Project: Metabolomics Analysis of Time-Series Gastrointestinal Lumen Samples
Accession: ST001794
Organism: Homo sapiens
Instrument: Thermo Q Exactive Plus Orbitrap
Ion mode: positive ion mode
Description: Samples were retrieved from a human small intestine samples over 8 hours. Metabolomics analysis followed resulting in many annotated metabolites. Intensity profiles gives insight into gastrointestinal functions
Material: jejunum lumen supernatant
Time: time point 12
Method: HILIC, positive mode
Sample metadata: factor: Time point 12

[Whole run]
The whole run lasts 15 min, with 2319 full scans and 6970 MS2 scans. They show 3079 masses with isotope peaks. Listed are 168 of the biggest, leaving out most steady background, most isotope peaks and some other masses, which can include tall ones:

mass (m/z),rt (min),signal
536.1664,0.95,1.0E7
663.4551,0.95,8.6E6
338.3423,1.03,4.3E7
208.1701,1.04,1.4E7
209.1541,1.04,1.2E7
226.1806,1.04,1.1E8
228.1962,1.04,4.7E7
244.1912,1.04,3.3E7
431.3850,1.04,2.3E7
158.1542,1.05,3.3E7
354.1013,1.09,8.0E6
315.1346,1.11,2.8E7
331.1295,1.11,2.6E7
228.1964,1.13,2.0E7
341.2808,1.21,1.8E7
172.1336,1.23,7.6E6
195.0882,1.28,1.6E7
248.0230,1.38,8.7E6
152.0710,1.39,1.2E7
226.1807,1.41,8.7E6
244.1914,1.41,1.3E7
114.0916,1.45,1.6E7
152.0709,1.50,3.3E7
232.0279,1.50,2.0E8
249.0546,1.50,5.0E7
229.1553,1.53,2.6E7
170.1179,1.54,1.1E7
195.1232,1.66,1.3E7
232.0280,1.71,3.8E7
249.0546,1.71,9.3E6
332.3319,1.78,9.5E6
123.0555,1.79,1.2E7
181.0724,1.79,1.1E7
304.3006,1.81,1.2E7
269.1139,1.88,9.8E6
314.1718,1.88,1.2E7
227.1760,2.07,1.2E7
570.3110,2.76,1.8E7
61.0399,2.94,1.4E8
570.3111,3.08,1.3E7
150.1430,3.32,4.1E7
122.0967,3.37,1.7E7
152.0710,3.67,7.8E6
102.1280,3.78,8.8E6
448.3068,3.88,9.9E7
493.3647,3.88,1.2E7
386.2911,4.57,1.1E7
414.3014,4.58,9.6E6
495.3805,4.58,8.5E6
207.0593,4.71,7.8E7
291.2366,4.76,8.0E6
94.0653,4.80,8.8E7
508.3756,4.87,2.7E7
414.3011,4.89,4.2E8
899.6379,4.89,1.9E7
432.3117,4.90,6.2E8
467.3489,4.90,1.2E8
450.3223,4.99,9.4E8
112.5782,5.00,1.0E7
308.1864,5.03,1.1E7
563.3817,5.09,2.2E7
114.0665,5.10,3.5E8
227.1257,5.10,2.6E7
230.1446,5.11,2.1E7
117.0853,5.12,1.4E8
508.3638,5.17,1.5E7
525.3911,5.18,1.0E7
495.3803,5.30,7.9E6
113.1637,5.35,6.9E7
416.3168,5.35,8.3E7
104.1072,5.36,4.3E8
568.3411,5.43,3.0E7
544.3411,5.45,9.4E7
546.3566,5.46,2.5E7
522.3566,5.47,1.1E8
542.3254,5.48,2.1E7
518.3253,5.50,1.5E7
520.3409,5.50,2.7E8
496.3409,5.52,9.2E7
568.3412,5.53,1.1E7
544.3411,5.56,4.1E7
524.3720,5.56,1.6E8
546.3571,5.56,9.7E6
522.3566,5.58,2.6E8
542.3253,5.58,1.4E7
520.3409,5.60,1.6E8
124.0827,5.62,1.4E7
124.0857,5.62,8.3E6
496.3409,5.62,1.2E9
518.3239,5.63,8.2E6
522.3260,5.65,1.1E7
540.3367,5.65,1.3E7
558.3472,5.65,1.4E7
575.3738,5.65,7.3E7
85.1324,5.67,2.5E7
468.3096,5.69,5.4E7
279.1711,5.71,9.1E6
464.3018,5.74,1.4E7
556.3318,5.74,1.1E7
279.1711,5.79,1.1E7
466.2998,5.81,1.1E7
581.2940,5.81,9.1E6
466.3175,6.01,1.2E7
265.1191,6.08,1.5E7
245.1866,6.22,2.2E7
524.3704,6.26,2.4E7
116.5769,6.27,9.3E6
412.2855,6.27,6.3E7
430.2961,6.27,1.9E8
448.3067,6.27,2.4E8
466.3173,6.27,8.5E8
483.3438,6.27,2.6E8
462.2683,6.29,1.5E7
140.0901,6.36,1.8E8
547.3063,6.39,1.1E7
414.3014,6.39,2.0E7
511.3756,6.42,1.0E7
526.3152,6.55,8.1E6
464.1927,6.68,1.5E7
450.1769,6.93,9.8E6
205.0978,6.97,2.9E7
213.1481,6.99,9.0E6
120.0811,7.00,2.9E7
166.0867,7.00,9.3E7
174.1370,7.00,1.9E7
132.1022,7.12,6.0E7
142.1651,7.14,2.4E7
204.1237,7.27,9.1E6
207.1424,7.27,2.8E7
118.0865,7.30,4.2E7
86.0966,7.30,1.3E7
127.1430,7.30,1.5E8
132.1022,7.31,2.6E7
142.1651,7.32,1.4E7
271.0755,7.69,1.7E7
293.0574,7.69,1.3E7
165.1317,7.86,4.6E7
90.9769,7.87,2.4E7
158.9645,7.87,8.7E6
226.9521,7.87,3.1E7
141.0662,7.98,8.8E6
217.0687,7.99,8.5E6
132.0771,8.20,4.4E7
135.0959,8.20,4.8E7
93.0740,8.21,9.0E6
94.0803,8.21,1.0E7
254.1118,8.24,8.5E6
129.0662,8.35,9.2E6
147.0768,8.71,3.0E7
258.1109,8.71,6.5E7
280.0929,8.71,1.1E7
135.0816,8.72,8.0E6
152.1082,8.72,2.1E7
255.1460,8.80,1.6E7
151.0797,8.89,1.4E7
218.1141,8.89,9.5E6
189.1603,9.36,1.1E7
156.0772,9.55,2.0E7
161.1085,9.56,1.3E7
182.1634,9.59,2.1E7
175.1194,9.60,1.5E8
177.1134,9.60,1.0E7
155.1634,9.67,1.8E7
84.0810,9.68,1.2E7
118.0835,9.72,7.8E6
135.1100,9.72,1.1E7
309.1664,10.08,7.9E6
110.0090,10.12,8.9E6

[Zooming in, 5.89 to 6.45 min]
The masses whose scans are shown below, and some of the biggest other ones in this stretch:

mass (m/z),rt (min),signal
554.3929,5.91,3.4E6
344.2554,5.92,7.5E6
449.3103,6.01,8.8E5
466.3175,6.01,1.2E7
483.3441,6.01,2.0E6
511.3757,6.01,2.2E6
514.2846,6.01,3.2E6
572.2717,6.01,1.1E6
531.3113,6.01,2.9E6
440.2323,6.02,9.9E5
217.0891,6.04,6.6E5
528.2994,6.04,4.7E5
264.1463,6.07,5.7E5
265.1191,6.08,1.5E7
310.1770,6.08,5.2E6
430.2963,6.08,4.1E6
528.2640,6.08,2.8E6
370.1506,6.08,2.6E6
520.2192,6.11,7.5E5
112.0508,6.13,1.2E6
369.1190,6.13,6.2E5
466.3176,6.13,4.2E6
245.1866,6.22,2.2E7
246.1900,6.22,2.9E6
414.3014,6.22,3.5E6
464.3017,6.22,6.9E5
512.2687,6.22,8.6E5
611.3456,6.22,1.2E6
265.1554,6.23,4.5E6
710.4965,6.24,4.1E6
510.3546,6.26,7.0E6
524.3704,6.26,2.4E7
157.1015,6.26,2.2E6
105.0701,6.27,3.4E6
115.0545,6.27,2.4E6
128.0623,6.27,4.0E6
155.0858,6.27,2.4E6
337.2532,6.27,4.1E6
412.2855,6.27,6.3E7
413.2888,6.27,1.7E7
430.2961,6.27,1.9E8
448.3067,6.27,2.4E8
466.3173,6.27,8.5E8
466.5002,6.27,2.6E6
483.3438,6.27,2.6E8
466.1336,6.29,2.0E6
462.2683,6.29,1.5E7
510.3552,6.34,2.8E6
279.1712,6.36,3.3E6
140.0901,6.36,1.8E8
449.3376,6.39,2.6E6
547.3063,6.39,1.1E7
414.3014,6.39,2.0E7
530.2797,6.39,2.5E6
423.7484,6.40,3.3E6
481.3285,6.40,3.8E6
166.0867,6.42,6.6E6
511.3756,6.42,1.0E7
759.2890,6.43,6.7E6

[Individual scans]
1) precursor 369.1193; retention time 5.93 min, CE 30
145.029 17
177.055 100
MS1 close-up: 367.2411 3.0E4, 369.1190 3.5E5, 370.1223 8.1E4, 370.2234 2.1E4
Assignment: [M+H]+ of C17H20O9; probably 3-O-Feruloylquinic acid, COc1cc(C=CC(=O)OC2CC(O)(C(=O)O)CC(O)C2O)ccc1O or a near isomer. (p = 0.82).
Annotated peaks:
  m/z 145.029 C9H5O2+
  m/z 177.055 C10H9O3+ loss of C7H12O6
Structure candidates for C17H20O9 [M+H]+, most likely first:
  3-O-Feruloylquinic acid, COc1cc(C=CC(=O)OC2CC(O)(C(=O)O)CC(O)C2O)ccc1O (0.21)
  something else (0.79)

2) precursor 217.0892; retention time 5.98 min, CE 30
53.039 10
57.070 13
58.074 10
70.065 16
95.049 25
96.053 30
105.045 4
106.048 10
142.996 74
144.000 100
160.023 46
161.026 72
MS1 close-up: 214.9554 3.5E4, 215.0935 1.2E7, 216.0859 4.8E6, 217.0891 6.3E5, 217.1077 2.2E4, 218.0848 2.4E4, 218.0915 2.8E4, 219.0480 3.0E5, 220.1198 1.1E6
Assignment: Reads as magnesium adduct ion (MgC4H16N3O4Na+). (p = 0.55)

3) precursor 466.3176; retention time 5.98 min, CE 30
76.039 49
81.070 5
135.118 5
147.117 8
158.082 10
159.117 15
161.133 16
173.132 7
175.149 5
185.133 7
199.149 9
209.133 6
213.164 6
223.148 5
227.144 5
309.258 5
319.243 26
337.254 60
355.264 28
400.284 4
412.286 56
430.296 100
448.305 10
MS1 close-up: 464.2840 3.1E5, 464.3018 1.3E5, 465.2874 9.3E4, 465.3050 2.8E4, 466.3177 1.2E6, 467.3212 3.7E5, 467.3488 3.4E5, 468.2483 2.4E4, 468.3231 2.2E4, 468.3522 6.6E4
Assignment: Tentatively glycohyocholic acid, CC(CCC(=O)NCC(=O)O)C1CCC2C3C(O)C(O)C4CC(O)CCC4(C)C3CCC12C (C26H43NO6, [M+H]+). (p = 0.69). Likely class: Steroids and steroid derivatives.
Annotated peaks:
  m/z 76.039 C2H6NO2+
  m/z 81.070 C6H9+
  m/z 135.118 C10H15+
  m/z 147.117 C11H15+
  m/z 158.082 C7H12NO3+
  m/z 159.117 C12H15+
  m/z 161.133 C12H17+
  m/z 173.132 C13H17+
  m/z 175.149 C13H19+
  m/z 185.133 C14H17+
  m/z 199.149 C15H19+
  m/z 209.133 C16H17+
  m/z 213.164 C16H21+
  m/z 223.148 C17H19+
  m/z 227.144 C16H19O+
  m/z 309.258 C23H33+
  m/z 319.243 C24H31+
  m/z 337.254 C24H33O+
  m/z 355.264 C24H35O2+
  m/z 412.286 C26H38NO3+ loss of 3 H2O
  m/z 430.296 C26H40NO4+ loss of 2 H2O
Structure candidates for C26H43NO6 [M+H]+, most likely first:
  glycohyocholic acid, CC(CCC(=O)NCC(=O)O)C1CCC2C3C(O)C(O)C4CC(O)CCC4(C)C3CCC12C (0.69)
  something else (0.31)

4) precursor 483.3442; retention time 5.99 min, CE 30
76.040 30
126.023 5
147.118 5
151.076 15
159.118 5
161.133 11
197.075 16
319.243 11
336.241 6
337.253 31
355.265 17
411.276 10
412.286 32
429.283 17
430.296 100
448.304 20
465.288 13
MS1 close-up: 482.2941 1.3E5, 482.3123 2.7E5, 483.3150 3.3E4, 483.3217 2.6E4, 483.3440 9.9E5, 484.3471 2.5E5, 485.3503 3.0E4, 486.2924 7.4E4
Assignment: Comes out with scan 3, and together they fit one molecule, C26H43NO6, as [M+H]+ there and [M+NH4]+ here. The ion is then C26H47N2O6+.
Annotated peaks:
  m/z 76.040 C2H6NO2+
  m/z 147.118 C11H15+
  m/z 151.076 C9H11O2+
  m/z 159.118 C12H15+
  m/z 161.133 C12H17+
  m/z 319.243 C24H31+
  m/z 337.253 C24H33O+
  m/z 355.265 C24H35O2+
  m/z 411.276 C23H39O6+ loss of C3H8N2
  m/z 412.286 C26H38NO3+
  m/z 430.296 C26H40NO4+ loss of 2 H2O + NH3
Structure candidates for C26H43NO6 [M+NH4]+, most likely first:
  glycohyocholic acid, CC(CCC(=O)NCC(=O)O)C1CCC2C3C(O)C(O)C4CC(O)CCC4(C)C3CCC12C (0.27)
  CC(CCC(=O)NCC(=O)O)C1CCC2C3(O)CCC4CC(O)CCC4(C)C3CC(O)C12C (0.03)
  CC(CCC(=O)NCC(=O)O)C1CCC2C3CC(O)C4(O)CC(O)CCC4(C)C3CCC12C (0.03)
  something else (0.67)

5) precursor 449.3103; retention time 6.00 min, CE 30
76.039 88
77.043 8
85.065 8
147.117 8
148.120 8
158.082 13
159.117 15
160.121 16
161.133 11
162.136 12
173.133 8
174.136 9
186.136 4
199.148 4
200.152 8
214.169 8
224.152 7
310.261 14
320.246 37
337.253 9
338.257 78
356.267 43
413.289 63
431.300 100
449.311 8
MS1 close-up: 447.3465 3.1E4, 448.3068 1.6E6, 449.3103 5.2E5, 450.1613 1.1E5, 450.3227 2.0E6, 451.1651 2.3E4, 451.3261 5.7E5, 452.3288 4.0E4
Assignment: Ion formula C26H42NO5+; adduct and structure open. What was isolated is the M+1 isotope of that ion.

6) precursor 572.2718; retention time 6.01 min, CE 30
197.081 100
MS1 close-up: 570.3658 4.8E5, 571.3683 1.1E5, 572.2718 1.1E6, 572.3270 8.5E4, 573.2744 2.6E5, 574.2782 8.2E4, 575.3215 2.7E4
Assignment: Tentative composition C27H42NO12+. (p = 0.81).
Annotated peaks:
  m/z 197.081 C10H13O4+

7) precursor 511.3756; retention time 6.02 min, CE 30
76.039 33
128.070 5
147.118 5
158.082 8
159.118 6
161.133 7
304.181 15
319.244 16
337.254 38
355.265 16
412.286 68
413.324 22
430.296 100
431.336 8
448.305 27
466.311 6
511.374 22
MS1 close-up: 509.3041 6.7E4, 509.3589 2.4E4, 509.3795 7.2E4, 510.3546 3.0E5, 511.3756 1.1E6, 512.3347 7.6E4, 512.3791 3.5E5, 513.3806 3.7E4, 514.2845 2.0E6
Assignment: Ion C28H51N2O6+, likely [M+NH4]+ of C28H47NO6; structure open. This scan alone may not settle the call. (p = 0.78).
Annotated peaks:
  m/z 76.039 C2H6NO2+
  m/z 128.070 C6H10NO2+
  m/z 158.082 C7H12NO3+
  m/z 159.118 C12H15+
  m/z 161.133 C12H17+
  m/z 412.286 C26H38NO3+
  m/z 430.296 C26H40NO4+
  m/z 511.374 precursor
Structure candidates for C28H47NO6 [M+NH4]+, most likely first:
  CCOC(=O)CNC(=O)CCC(C)C1CCC2C3C(O)CC4CC(O)CCC4(C)C3CC(O)C12C (0.29)
  something else (0.71)

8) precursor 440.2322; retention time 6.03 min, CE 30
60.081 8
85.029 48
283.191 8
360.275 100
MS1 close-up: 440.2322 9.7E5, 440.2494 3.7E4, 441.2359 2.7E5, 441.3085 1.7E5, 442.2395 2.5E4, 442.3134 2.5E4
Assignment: Ion C19H38NO8S+, likely [M+H]+ of C19H37NO8S; structure open. (p = 0.89). Likely class: Fatty Acyls.
Annotated peaks:
  m/z 60.081 C3H10N+
  m/z 85.029 C4H5O2+
  m/z 283.191 C16H27O4+
  m/z 360.275 C19H38NO5+ loss of SO3
Structure candidates for C19H37NO8S [M+H]+, most likely first:
  C[N+](C)(C)CC(CC(=O)[O-])OC(=O)CCCCCCCCCCCOS(=O)(=O)O (in silico) (0.12)
  CC(CCCCCCCCCC(=O)OC(CC(=O)[O-])C[N+](C)(C)C)OS(=O)(=O)O (in silico) (0.05)
  CCCC(CCCCCCCC(=O)OC(CC(=O)[O-])C[N+](C)(C)C)OS(=O)(=O)O (in silico) (0.03)
  something else (0.80)

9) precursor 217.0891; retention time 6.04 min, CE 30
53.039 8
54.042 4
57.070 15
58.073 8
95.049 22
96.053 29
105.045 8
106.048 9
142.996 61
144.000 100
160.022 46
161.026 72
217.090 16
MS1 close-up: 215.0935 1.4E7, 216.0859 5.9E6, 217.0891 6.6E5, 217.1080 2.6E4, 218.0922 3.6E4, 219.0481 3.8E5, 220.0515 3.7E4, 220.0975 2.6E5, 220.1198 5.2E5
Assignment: Reads as magnesium adduct ion (MgC4H16N3O4Na+). (p = 0.55)

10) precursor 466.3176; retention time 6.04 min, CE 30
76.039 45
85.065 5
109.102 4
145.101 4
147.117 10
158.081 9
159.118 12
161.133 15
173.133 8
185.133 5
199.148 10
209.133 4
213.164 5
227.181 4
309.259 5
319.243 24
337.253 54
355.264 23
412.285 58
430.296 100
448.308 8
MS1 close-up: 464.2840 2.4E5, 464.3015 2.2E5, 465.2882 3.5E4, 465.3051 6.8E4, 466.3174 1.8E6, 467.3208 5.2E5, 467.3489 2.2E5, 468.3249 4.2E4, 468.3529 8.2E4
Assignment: Tentatively glycohyocholic acid, CC(CCC(=O)NCC(=O)O)C1CCC2C3C(O)C(O)C4CC(O)CCC4(C)C3CCC12C (C26H43NO6, [M+H]+). (p = 0.69). Likely class: Steroids and steroid derivatives.
Annotated peaks:
  m/z 76.039 C2H6NO2+
  m/z 85.065 C5H9O+
  m/z 109.102 C8H13+
  m/z 145.101 C11H13+
  m/z 147.117 C11H15+
  m/z 158.081 C7H12NO3+
  m/z 159.118 C12H15+
  m/z 161.133 C12H17+
  m/z 173.133 C13H17+
  m/z 185.133 C14H17+
  m/z 199.148 C15H19+
  m/z 209.133 C16H17+
  m/z 213.164 C16H21+
  m/z 227.181 C17H23+
  m/z 309.259 C23H33+
  m/z 319.243 C24H31+
  m/z 337.253 C24H33O+
  m/z 355.264 C24H35O2+
  m/z 412.285 C26H38NO3+ loss of 3 H2O
  m/z 430.296 C26H40NO4+ loss of 2 H2O
Structure candidates for C26H43NO6 [M+H]+, most likely first:
  glycohyocholic acid, CC(CCC(=O)NCC(=O)O)C1CCC2C3C(O)C(O)C4CC(O)CCC4(C)C3CCC12C (0.69)
  something else (0.31)

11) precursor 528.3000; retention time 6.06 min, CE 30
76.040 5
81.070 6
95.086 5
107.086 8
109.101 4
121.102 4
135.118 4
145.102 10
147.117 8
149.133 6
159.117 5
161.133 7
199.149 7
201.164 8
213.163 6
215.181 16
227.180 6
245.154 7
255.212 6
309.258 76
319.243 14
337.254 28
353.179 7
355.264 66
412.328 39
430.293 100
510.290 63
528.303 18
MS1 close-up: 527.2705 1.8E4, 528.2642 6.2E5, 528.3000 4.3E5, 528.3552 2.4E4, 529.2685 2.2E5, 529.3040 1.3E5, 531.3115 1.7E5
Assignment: Precursor loses H2O to 510.290. Formula candidates: C27H46NO7S+, score 0.96. Assuming C27H46NO7S+: peaks explained: 510.290 C27H44NO6S+, 355.264 C24H35O2+, 353.179 C19H29O4S+, 337.254 C24H33O+, 319.243 C24H31+, 309.258 C23H33+, 255.212 C19H27+, 245.154 C16H21O2+, 227.180 C17H23+, 215.181 C16H23+, 213.163 C16H21+, 201.164 C15H21+, 199.149 C15H19+, 161.133 C12H17+, 159.117 C12H15+, 149.133 C11H17+, 147.117 C11H15+, 145.102 C11H13+, 135.118 C10H15+, 121.102 C9H13+, 109.101 C8H13+, 107.086 C8H11+, 95.086 C7H11+, 81.070 C6H9+, 76.040 C2H6NO2+. The spectrum may be mixed.

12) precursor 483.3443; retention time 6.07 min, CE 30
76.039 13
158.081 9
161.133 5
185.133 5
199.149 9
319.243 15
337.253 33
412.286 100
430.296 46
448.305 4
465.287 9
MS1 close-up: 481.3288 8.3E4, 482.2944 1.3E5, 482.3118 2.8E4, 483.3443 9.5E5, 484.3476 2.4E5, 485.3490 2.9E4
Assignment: Comes out with scan 3, and the two masses fit one molecule, C26H43NO6, as [M+H]+ there and [M+NH4]+ here. From this scan alone: Tentatively glycocholic acid, CC(CCC(=O)NCC(=O)O)C1CCC2C3C(O)CC4CC(O)CCC4(C)C3CC(O)C12C (C26H43NO6, [M+NH4]+). (p = 0.68). Likely class: Steroids and steroid derivatives.
Annotated peaks:
  m/z 76.039 C2H6NO2+
  m/z 158.081 C7H12NO3+
  m/z 161.133 C12H17+
  m/z 185.133 C14H17+
  m/z 199.149 C15H19+
  m/z 319.243 C24H31+
  m/z 337.253 C24H33O+
  m/z 412.286 C26H38NO3+
  m/z 430.296 C26H40NO4+ loss of 2 H2O + NH3
Structure candidates for C26H43NO6 [M+NH4]+, most likely first:
  glycocholic acid, CC(CCC(=O)NCC(=O)O)C1CCC2C3C(O)CC4CC(O)CCC4(C)C3CC(O)C12C (0.68)
  glycohyocholic acid, CC(CCC(=O)NCC(=O)O)C1CCC2C3C(O)C(O)C4CC(O)CCC4(C)C3CCC12C (0.05)
  something else (0.27)

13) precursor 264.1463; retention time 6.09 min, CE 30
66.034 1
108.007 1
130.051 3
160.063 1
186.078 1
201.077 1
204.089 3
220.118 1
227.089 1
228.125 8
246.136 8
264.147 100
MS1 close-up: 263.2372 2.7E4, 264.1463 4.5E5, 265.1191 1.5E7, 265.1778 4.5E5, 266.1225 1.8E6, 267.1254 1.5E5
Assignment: Precursor loses H2O to 246.136, 2 H2O to 228.125. Low-mass fragments fit 160.063 C7H6N5+, 130.051 C5H8NO3+, 66.034 C4H4N+.

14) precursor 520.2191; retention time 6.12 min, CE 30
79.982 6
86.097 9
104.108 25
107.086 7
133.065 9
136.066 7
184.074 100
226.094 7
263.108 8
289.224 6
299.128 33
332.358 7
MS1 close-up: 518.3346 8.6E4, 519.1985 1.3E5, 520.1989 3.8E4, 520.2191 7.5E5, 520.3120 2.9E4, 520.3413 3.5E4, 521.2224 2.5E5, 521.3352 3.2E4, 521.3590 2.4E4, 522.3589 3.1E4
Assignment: Low-mass fragments fit 107.086 C8H11+, 104.108 C5H14NO+, 86.097 C5H12N+. Possible markers: 104.108 (choline).

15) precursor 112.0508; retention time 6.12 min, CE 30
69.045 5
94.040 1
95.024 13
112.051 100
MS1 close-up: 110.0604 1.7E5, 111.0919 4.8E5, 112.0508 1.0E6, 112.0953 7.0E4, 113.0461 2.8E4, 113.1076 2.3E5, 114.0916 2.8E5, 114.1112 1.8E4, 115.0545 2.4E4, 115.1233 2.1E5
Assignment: [M+H]+ of C4H5N3O, probably Cytosine, N=c1ccnc(O)[nH]1. (p = 0.75). Likely class: Diazines.
Annotated peaks:
  m/z 69.045 C3H5N2+ loss of HNCO
  m/z 94.040 C4H4N3+ loss of H2O
  m/z 95.024 C4H3N2O+ loss of NH3
  m/z 112.051 precursor
Structure candidates for C4H5N3O [M+H]+, most likely first:
  Cytosine, N=c1ccnc(O)[nH]1 (0.75)
  something else (0.25)

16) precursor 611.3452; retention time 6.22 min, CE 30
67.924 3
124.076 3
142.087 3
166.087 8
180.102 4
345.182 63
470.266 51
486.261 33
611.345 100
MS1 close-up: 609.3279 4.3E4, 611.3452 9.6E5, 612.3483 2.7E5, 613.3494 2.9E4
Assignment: Ion C33H47N4O7+, likely [M+H]+ of C33H46N4O7; structure open. (p = 0.87). Likely class: Tetrapyrroles and derivatives.
Annotated peaks:
  m/z 124.076 C7H10NO+
  m/z 142.087 C7H12NO2+
  m/z 166.087 C9H12NO2+
  m/z 180.102 C10H14NO2+
  m/z 345.182 C19H25N2O4+
  m/z 470.266 C26H36N3O5+ loss of C7H11NO2
  m/z 486.261 C26H36N3O6+ loss of C7H11NO
  m/z 611.345 precursor
Structure candidates for C33H46N4O7 [M+H]+, most likely first:
  CCC1C(C=C2NC(Cc3[nH]c(CC4NC(=O)C(C(C)O)=C4C)c(C)c3CCC(=O)O)=C(CCC(=O)O)C2C)NC(=O)C1C (0.09)
  CCC1C(CC2=NC(Cc3[nH]c(CC4NC(=O)C(CCO)=C4C)c(C)c3CCC(=O)O)C(CCC(=O)O)=C2C)NC(=O)C1C (in silico) (0.07)
  CCC1=C(C)C(Cc2[nH]c(Cc3[nH]c(CC4NC(=O)C(C)C4CCO)c(C)c3CCC(=O)O)c(CCC(=O)O)c2C)NC1=O (in silico) (0.04)
  something else (0.80)

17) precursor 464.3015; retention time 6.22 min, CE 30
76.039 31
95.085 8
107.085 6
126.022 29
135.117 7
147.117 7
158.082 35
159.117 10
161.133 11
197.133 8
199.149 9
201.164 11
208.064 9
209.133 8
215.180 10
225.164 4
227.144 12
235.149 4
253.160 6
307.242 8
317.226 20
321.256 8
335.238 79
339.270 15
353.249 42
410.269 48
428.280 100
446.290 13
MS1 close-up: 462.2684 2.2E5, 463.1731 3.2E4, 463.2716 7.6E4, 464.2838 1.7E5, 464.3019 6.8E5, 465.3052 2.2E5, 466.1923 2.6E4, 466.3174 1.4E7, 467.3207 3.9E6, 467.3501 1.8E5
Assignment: Tentatively 7-oxo-glycodeoxycholate, CC(CCC(=O)NCC(=O)O)C1CCC2C3C(=O)CC4CC(O)CCC4(C)C3CC(O)C12C or a related isomer (C26H41NO6, [M+H]+). (p = 0.50). Likely class: Steroids and steroid derivatives.
Annotated peaks:
  m/z 76.039 C2H6NO2+
  m/z 95.085 C7H11+
  m/z 107.085 C8H11+
  m/z 135.117 C10H15+
  m/z 147.117 C11H15+
  m/z 158.082 C7H12NO3+
  m/z 159.117 C12H15+
  m/z 161.133 C12H17+
  m/z 197.133 C15H17+
  m/z 199.149 C15H19+
  m/z 201.164 C15H21+
  m/z 209.133 C16H17+
  m/z 215.180 C16H23+
  m/z 225.164 C17H21+
  m/z 227.144 C16H19O+
  m/z 235.149 C18H19+
  m/z 253.160 C18H21O+
  m/z 335.238 C24H31O+
  m/z 339.270 C24H35O+ loss of C2H7NO5
  m/z 353.249 C24H33O2+
  m/z 410.269 C26H36NO3+ loss of 3 H2O
  m/z 428.280 C26H38NO4+ loss of 2 H2O
  m/z 446.290 C26H40NO5+ loss of H2O

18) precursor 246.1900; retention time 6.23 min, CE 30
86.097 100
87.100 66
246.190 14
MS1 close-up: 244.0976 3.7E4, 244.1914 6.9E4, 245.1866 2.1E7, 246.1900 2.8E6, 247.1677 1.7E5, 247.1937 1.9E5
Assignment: Ion C12H25N2O3+, likely [M+H]+ of C12H24N2O3; structure open. (p = 0.93) Likely class: Carboxylic acids and derivatives. What was isolated is the M+1 isotope of that ion.

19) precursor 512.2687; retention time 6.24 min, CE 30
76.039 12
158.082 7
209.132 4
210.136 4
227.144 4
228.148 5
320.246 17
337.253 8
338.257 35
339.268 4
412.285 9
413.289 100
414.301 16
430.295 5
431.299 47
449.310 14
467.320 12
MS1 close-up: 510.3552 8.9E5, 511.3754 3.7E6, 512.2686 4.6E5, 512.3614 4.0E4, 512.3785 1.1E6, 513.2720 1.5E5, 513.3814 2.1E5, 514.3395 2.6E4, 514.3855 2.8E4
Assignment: Tentative composition C26H42NO7S+. Another ion of the same compound would help confirm this. The spectrum may be mixed.

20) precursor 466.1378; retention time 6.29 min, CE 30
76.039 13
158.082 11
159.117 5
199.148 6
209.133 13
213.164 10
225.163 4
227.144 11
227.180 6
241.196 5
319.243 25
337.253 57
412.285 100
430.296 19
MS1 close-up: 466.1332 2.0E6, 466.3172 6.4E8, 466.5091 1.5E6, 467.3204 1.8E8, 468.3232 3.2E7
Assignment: Low-mass fragments fit 158.082 C7H12NO3+, 76.039 C2H6NO2+. The spectrum may be mixed.

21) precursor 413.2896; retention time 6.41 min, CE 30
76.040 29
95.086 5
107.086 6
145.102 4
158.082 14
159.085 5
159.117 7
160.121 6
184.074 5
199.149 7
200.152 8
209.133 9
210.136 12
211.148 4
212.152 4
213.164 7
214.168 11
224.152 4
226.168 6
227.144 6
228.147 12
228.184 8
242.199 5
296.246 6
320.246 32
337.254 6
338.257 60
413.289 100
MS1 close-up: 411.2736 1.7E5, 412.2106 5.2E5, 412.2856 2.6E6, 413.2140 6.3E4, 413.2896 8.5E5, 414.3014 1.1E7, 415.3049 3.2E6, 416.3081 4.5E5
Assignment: Tentative composition C26H38NO3+. What was isolated is the M+1 isotope of that ion.

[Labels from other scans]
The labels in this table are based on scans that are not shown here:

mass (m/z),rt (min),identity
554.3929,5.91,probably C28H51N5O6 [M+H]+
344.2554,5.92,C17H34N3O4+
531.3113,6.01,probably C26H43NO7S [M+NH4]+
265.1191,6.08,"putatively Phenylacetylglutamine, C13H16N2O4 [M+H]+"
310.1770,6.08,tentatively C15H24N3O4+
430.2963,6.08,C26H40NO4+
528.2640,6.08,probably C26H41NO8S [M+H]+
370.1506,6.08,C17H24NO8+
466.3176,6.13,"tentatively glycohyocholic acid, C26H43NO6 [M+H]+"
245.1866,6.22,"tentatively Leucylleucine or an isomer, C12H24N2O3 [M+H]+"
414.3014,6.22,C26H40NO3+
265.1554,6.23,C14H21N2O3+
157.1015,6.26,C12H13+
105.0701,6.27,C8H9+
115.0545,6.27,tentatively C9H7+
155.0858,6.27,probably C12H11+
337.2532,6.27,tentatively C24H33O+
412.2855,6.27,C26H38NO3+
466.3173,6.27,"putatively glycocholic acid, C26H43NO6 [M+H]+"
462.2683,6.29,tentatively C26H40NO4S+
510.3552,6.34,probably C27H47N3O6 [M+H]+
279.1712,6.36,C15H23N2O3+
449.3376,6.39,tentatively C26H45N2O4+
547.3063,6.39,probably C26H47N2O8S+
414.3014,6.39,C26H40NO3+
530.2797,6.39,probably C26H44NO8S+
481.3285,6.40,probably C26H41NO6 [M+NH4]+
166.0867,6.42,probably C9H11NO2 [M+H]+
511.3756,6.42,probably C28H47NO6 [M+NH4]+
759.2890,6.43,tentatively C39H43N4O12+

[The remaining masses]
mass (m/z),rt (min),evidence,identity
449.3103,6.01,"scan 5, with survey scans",probably an isotope peak of 448.3069
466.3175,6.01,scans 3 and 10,"tentatively glycohyocholic acid, C26H43NO6 [M+H]+"
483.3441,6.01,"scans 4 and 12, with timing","tentatively glycocholic acid, C26H43NO6 [M+NH4]+, though it may just be [M+NH4]+ of the molecule that gives 466.3175 (tentatively glycohyocholic acid)"
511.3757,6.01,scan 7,probably C28H47NO6 [M+NH4]+
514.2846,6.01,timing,probably [M+H]+ of the molecule that gives 531.3113 (C26H43NO7S)
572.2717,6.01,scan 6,tentatively C27H42NO12+
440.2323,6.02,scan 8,probably C19H37NO8S [M+H]+
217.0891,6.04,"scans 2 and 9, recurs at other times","probably a magnesium adduct ion (perhaps background, or a peak's tail)"
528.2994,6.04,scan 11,unknown
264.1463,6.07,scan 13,unknown
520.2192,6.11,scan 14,unknown
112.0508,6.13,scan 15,"likely Cytosine, C4H5N3O [M+H]+"
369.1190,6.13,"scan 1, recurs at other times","likely 3-O-Feruloylquinic acid or an isomer, C17H20O9 [M+H]+ (perhaps background, or a peak's tail)"
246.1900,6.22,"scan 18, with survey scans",probably an isotope peak of 245.1866
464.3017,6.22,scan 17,"tentatively 7-oxo-glycodeoxycholate or an isomer, C26H41NO6 [M+H]+"
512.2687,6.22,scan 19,tentatively C26H42NO7S+ (the spectrum may be mixed)
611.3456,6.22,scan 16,probably C33H46N4O7 [M+H]+
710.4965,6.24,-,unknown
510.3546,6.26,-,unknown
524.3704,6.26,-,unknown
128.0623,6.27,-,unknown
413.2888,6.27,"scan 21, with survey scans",probably an isotope peak of 412.2855
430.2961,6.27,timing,probably [M+H-2H2O]+ of the molecule that gives 466.3173 (putatively glycocholic acid)
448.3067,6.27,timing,probably [M+H-H2O]+ of the molecule that gives 466.3173 (putatively glycocholic acid)
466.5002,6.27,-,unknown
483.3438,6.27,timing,probably [M+NH4]+ of the molecule that gives 466.3173 (putatively glycocholic acid)
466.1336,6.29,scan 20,unknown
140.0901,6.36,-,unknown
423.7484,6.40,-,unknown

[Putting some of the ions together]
- At 6.01 min, 2 masses probably come from one molecule, C26H43NO7S: 531.3113 [M+NH4]+ and 514.2846 [M+H]+.
- At 6.27 min, 4 masses probably come from one molecule, putatively glycocholic acid (C26H43NO6): 466.3173 [M+H]+, 483.3438 [M+NH4]+, 448.3067 [M+H-H2O]+ and 430.2961 [M+H-2H2O]+.